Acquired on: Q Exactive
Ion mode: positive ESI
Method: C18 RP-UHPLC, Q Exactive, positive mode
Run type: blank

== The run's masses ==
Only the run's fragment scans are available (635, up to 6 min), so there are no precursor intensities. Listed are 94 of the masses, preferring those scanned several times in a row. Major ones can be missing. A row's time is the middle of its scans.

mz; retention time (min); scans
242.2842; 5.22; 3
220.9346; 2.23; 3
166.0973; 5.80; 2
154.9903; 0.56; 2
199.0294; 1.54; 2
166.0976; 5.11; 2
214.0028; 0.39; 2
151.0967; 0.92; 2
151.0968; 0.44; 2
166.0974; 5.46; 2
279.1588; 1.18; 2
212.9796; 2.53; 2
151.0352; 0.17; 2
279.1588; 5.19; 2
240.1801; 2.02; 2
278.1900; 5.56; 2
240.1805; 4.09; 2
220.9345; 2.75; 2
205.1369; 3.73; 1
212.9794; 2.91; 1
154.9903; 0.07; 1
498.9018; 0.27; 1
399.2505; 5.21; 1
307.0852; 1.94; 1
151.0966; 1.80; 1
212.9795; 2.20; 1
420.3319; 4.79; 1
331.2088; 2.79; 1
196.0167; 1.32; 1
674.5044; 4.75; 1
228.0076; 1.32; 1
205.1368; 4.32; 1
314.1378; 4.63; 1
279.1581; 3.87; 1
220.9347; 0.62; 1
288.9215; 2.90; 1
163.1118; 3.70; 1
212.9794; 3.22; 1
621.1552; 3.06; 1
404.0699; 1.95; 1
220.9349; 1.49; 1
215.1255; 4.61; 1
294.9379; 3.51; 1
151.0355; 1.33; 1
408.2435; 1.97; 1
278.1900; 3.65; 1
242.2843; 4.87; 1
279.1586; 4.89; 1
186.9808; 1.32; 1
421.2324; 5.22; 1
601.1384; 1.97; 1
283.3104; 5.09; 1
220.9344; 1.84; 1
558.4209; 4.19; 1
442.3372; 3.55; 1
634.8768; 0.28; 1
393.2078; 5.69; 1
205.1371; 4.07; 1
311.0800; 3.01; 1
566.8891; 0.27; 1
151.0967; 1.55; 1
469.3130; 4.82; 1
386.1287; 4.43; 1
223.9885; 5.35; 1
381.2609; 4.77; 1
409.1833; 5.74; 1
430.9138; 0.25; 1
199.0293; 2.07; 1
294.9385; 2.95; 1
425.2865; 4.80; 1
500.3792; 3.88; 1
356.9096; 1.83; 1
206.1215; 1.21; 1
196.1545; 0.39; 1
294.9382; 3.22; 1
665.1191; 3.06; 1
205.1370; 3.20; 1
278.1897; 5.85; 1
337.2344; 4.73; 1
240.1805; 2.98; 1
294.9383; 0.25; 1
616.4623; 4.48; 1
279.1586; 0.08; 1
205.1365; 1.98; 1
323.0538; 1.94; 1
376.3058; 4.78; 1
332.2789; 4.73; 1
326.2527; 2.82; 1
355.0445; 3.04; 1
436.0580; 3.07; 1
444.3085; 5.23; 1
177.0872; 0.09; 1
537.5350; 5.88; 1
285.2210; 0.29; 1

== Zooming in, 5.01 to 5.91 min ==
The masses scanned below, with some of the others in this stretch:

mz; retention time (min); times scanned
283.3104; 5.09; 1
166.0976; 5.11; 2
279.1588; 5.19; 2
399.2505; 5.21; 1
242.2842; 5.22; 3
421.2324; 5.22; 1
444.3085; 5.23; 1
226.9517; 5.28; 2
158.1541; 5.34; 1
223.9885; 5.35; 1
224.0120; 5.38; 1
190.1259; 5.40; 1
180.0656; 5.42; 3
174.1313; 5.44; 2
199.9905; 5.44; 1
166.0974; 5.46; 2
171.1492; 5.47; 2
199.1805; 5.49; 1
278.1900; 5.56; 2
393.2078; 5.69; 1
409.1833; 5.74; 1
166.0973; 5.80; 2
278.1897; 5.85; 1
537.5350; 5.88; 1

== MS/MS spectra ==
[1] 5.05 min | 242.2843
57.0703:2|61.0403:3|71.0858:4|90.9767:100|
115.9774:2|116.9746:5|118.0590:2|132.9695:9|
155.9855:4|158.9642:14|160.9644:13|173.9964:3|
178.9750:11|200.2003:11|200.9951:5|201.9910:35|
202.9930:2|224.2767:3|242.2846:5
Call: Best ion formula, uncertain: C16H36N+. Some main peaks are unassigned, so the spectrum may be mixed.

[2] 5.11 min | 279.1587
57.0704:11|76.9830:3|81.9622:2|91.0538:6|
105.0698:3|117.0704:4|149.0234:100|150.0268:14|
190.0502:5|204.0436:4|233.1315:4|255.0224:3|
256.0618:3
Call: Tentatively Dibutyl phthalate, CCCCOC(=O)c1ccccc1C(=O)OCCCC or a related isomer (C16H22O4, [M+H]+). Likely class: Benzene and substituted derivatives.
Annotated peaks: m/z 149.0234 C8H5O3+; m/z 91.0538 C7H7+; m/z 57.0704 C4H9+

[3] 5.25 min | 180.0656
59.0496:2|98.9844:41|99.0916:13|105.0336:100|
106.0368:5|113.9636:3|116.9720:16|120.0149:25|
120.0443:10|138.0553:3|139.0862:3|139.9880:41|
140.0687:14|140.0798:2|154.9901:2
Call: Tentatively Hippuric acid, O=C(O)CNC(=O)c1ccccc1 (C9H9NO3, [M+H]+). Some main peaks are unassigned, so the spectrum may be mixed.

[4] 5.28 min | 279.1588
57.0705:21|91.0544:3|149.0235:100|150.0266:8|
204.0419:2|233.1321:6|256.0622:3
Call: C16H23O4+; most likely C16H22O4 as [M+H]+. No structure assigned. Likely class: Benzene and substituted derivatives.
Annotated peaks: m/z 149.0235 C8H5O3+; m/z 57.0705 C4H9+

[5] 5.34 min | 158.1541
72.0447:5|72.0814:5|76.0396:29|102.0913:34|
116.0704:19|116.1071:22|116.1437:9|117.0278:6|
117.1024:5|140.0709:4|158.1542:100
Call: C9H20NO+; most likely C9H19NO as [M+H]+. No structure assigned.
Annotated peaks: m/z 158.1542 precursor; m/z 116.1437 C7H18N+ (loss of C2H2O); m/z 116.1071 C6H14NO+ (loss of C3H6); m/z 102.0913 C5H12NO+ (loss of C4H8); m/z 72.0814 C4H10N+ (loss of C5H10O); m/z 72.0447 C3H6NO+ (loss of C6H14)

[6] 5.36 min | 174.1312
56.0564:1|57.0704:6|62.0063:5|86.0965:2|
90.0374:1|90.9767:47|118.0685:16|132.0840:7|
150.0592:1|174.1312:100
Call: Best ion formula, uncertain: C9H20NS+.

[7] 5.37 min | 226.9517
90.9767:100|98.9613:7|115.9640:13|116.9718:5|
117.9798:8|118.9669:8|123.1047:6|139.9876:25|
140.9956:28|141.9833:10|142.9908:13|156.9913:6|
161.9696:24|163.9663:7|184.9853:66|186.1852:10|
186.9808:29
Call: Reads as salt cluster ion.

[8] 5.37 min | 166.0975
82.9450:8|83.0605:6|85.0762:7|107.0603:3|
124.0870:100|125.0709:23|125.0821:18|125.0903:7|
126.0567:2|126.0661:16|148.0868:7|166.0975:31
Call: C8H12N3O+; most likely C8H11N3O as [M+H]+. No structure assigned.
Annotated peaks: m/z 166.0975 precursor; m/z 148.0868 C8H10N3+ (loss of H2O); m/z 126.0661 C5H8N3O+ (loss of C3H4); m/z 125.0709 C6H9N2O+ (loss of C2H3N); m/z 124.0870 C6H10N3+ (loss of C2H2O); m/z 85.0762 C4H9N2+ (loss of C4H3NO); m/z 83.0605 C4H7N2+ (loss of C4H5NO)
Structure candidates for C8H11N3O [M+H]+, most likely first: N-(2,5-dimethylpyrimidin-4-yl)acetamide, CC(=O)Nc1nc(C)ncc1C (in silico), p=9%; CC(=O)Nc1cnc(C)nc1C (in silico), p=4%; CC(=O)Nc1nc(C)cnc1C (in silico), p=4%; none of these, p=83%

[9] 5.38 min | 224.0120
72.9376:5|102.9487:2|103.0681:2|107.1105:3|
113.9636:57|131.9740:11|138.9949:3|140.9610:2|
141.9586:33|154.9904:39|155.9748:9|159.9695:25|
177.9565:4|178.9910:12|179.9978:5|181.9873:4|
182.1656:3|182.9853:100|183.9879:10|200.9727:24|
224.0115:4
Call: Reads as inorganic or metal-containing ion.

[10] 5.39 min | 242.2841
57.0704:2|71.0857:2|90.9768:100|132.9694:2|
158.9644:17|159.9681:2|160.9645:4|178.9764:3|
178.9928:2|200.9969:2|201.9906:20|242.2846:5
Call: Best ion formula, uncertain: C16H36N+. Some main peaks are unassigned, so the spectrum may be mixed.

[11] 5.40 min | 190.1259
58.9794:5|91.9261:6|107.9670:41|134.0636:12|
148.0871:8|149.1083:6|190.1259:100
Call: C9H20NOS+; most likely C9H19NOS as [M+H]+. No structure assigned.

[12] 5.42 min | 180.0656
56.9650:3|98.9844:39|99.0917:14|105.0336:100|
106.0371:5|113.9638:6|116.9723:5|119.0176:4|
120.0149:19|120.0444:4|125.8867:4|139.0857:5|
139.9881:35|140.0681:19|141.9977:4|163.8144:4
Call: The ion is C9H10NO3+. Some main peaks are unassigned, so the spectrum may be mixed.

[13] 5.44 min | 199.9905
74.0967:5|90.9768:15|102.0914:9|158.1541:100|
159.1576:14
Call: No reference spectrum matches. No formula scored well.

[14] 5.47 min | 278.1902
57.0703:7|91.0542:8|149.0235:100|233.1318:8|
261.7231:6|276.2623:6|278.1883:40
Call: The ion is C20H24N+. Some main peaks are unassigned, so the spectrum may be mixed.

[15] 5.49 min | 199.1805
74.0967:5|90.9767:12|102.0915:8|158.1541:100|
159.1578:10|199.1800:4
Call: Best ion formula, uncertain: C11H23N2O+.
Annotated peaks: m/z 199.1800 precursor; m/z 158.1541 C9H20NO+ (loss of C2H3N); m/z 102.0915 C5H12NO+ (loss of C6H11N); m/z 74.0967 C4H12N+

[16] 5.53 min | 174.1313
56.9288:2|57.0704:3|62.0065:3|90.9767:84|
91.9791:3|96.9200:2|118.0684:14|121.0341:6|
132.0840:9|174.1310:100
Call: Best ion formula, uncertain: C9H20NS+.

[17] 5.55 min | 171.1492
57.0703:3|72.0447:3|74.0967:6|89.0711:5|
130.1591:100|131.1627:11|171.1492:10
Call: Best ion formula, uncertain: C9H19N2O+. This spectrum alone may not be enough to confirm it. Some main peaks are unassigned, so the spectrum may be mixed.

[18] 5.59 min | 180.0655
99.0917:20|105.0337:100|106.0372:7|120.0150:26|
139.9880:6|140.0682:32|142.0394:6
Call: The ion is C9H10NO3+. A better scan would help confirm this.
Annotated peaks: m/z 105.0337 C7H5O+ (loss of C2H5NO2)

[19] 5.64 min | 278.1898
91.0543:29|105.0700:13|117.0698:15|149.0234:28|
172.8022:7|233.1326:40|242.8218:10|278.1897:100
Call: The ion is C20H24N+. Likely class: Dibenzocycloheptenes.
Annotated peaks: m/z 278.1897 precursor; m/z 233.1326 C18H17+ (loss of C2H7N); m/z 117.0698 C9H9+; m/z 105.0700 C8H9+; m/z 91.0543 C7H7+

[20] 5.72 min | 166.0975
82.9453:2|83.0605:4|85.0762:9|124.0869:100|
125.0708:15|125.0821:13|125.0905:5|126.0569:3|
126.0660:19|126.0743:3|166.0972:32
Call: C8H12N3O+; most likely C8H11N3O as [M+H]+. No structure assigned.
Annotated peaks: m/z 166.0972 precursor; m/z 126.0660 C5H8N3O+ (loss of C3H4); m/z 125.0708 C6H9N2O+ (loss of C2H3N); m/z 124.0869 C6H10N3+ (loss of C2H2O); m/z 85.0762 C4H9N2+ (loss of C4H3NO)
Structure candidates for C8H11N3O [M+H]+, most likely first: N-(2,5-dimethylpyrimidin-4-yl)acetamide, CC(=O)Nc1nc(C)ncc1C (in silico), p=9%; CC(=O)Nc1cnc(C)nc1C (in silico), p=4%; CC(=O)Nc1nc(C)cnc1C (in silico), p=4%; none of these, p=83%

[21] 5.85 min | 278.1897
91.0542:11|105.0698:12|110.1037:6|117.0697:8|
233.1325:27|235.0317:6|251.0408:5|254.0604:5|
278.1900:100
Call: The ion is C20H24N+.
Annotated peaks: m/z 278.1900 precursor; m/z 233.1325 C18H17+ (loss of C2H7N); m/z 117.0697 C9H9+; m/z 105.0698 C8H9+; m/z 91.0542 C7H7+

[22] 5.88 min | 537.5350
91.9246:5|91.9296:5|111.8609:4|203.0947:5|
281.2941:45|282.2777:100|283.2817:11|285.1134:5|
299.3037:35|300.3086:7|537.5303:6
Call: Tentatively N-[2-(hexadecanoylamino)ethyl]hexadecanamide, CCCCCCCCCCCCCCCC(=O)NCCNC(=O)CCCCCCCCCCCCCCC or a related isomer (C34H68N2O2, [M+H]+). Likely class: Fatty Acyls.
Annotated peaks: m/z 537.5303 precursor; m/z 282.2777 C18H36NO+; m/z 281.2941 C18H37N2+

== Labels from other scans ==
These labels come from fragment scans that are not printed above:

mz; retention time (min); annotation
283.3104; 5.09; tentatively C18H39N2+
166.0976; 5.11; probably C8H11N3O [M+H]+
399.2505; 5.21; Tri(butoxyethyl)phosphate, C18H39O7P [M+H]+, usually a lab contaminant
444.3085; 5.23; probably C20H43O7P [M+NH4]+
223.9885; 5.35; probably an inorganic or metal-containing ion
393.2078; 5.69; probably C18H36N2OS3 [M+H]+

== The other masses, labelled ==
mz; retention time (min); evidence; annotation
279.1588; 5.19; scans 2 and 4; tentatively Dibutyl phthalate or an isomer, C16H22O4 [M+H]+, usually a lab contaminant
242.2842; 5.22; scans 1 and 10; tentatively C16H36N+ (the spectrum may be mixed)
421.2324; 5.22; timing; probably [M+Na]+ of the molecule that gives 399.2505 (Tri(butoxyethyl)phosphate), usually a lab contaminant
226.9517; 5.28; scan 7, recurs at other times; probably a salt cluster ion (perhaps background, or a peak's tail)
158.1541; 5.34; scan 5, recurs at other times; probably C9H19NO [M+H]+ (perhaps background, or a peak's tail)
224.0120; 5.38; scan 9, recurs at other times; probably an inorganic or metal-containing ion (perhaps background, or a peak's tail)
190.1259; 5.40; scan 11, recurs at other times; probably C9H19NOS [M+H]+ (perhaps background, or a peak's tail)
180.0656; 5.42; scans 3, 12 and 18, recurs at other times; tentatively Hippuric acid, C9H9NO3 [M+H]+ (the spectrum may be mixed) (perhaps background, or a peak's tail)
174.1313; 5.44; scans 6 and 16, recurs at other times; tentatively C9H20NS+ (perhaps background, or a peak's tail)
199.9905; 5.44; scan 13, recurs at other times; unlabelled (perhaps background, or a peak's tail)
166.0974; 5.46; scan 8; probably C8H11N3O [M+H]+
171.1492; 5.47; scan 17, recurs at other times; tentatively C9H19N2O+ (the spectrum may be mixed) (perhaps background, or a peak's tail)
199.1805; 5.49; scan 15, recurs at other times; tentatively C11H23N2O+ (perhaps background, or a peak's tail)
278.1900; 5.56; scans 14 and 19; probably C20H24N+ (the spectrum may be mixed)
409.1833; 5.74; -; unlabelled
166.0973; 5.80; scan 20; probably C8H11N3O [M+H]+
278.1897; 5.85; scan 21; C20H24N+
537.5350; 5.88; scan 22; tentatively N-[2-(hexadecanoylamino)ethyl]hexadecanamide or an isomer, C34H68N2O2 [M+H]+, usually a lab contaminant

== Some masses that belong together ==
- At 5.21 min, 2 masses probably come from one molecule, Tri(butoxyethyl)phosphate (C18H39O7P), usually a lab contaminant: 399.2505 [M+H]+ and 421.2324 [M+Na]+.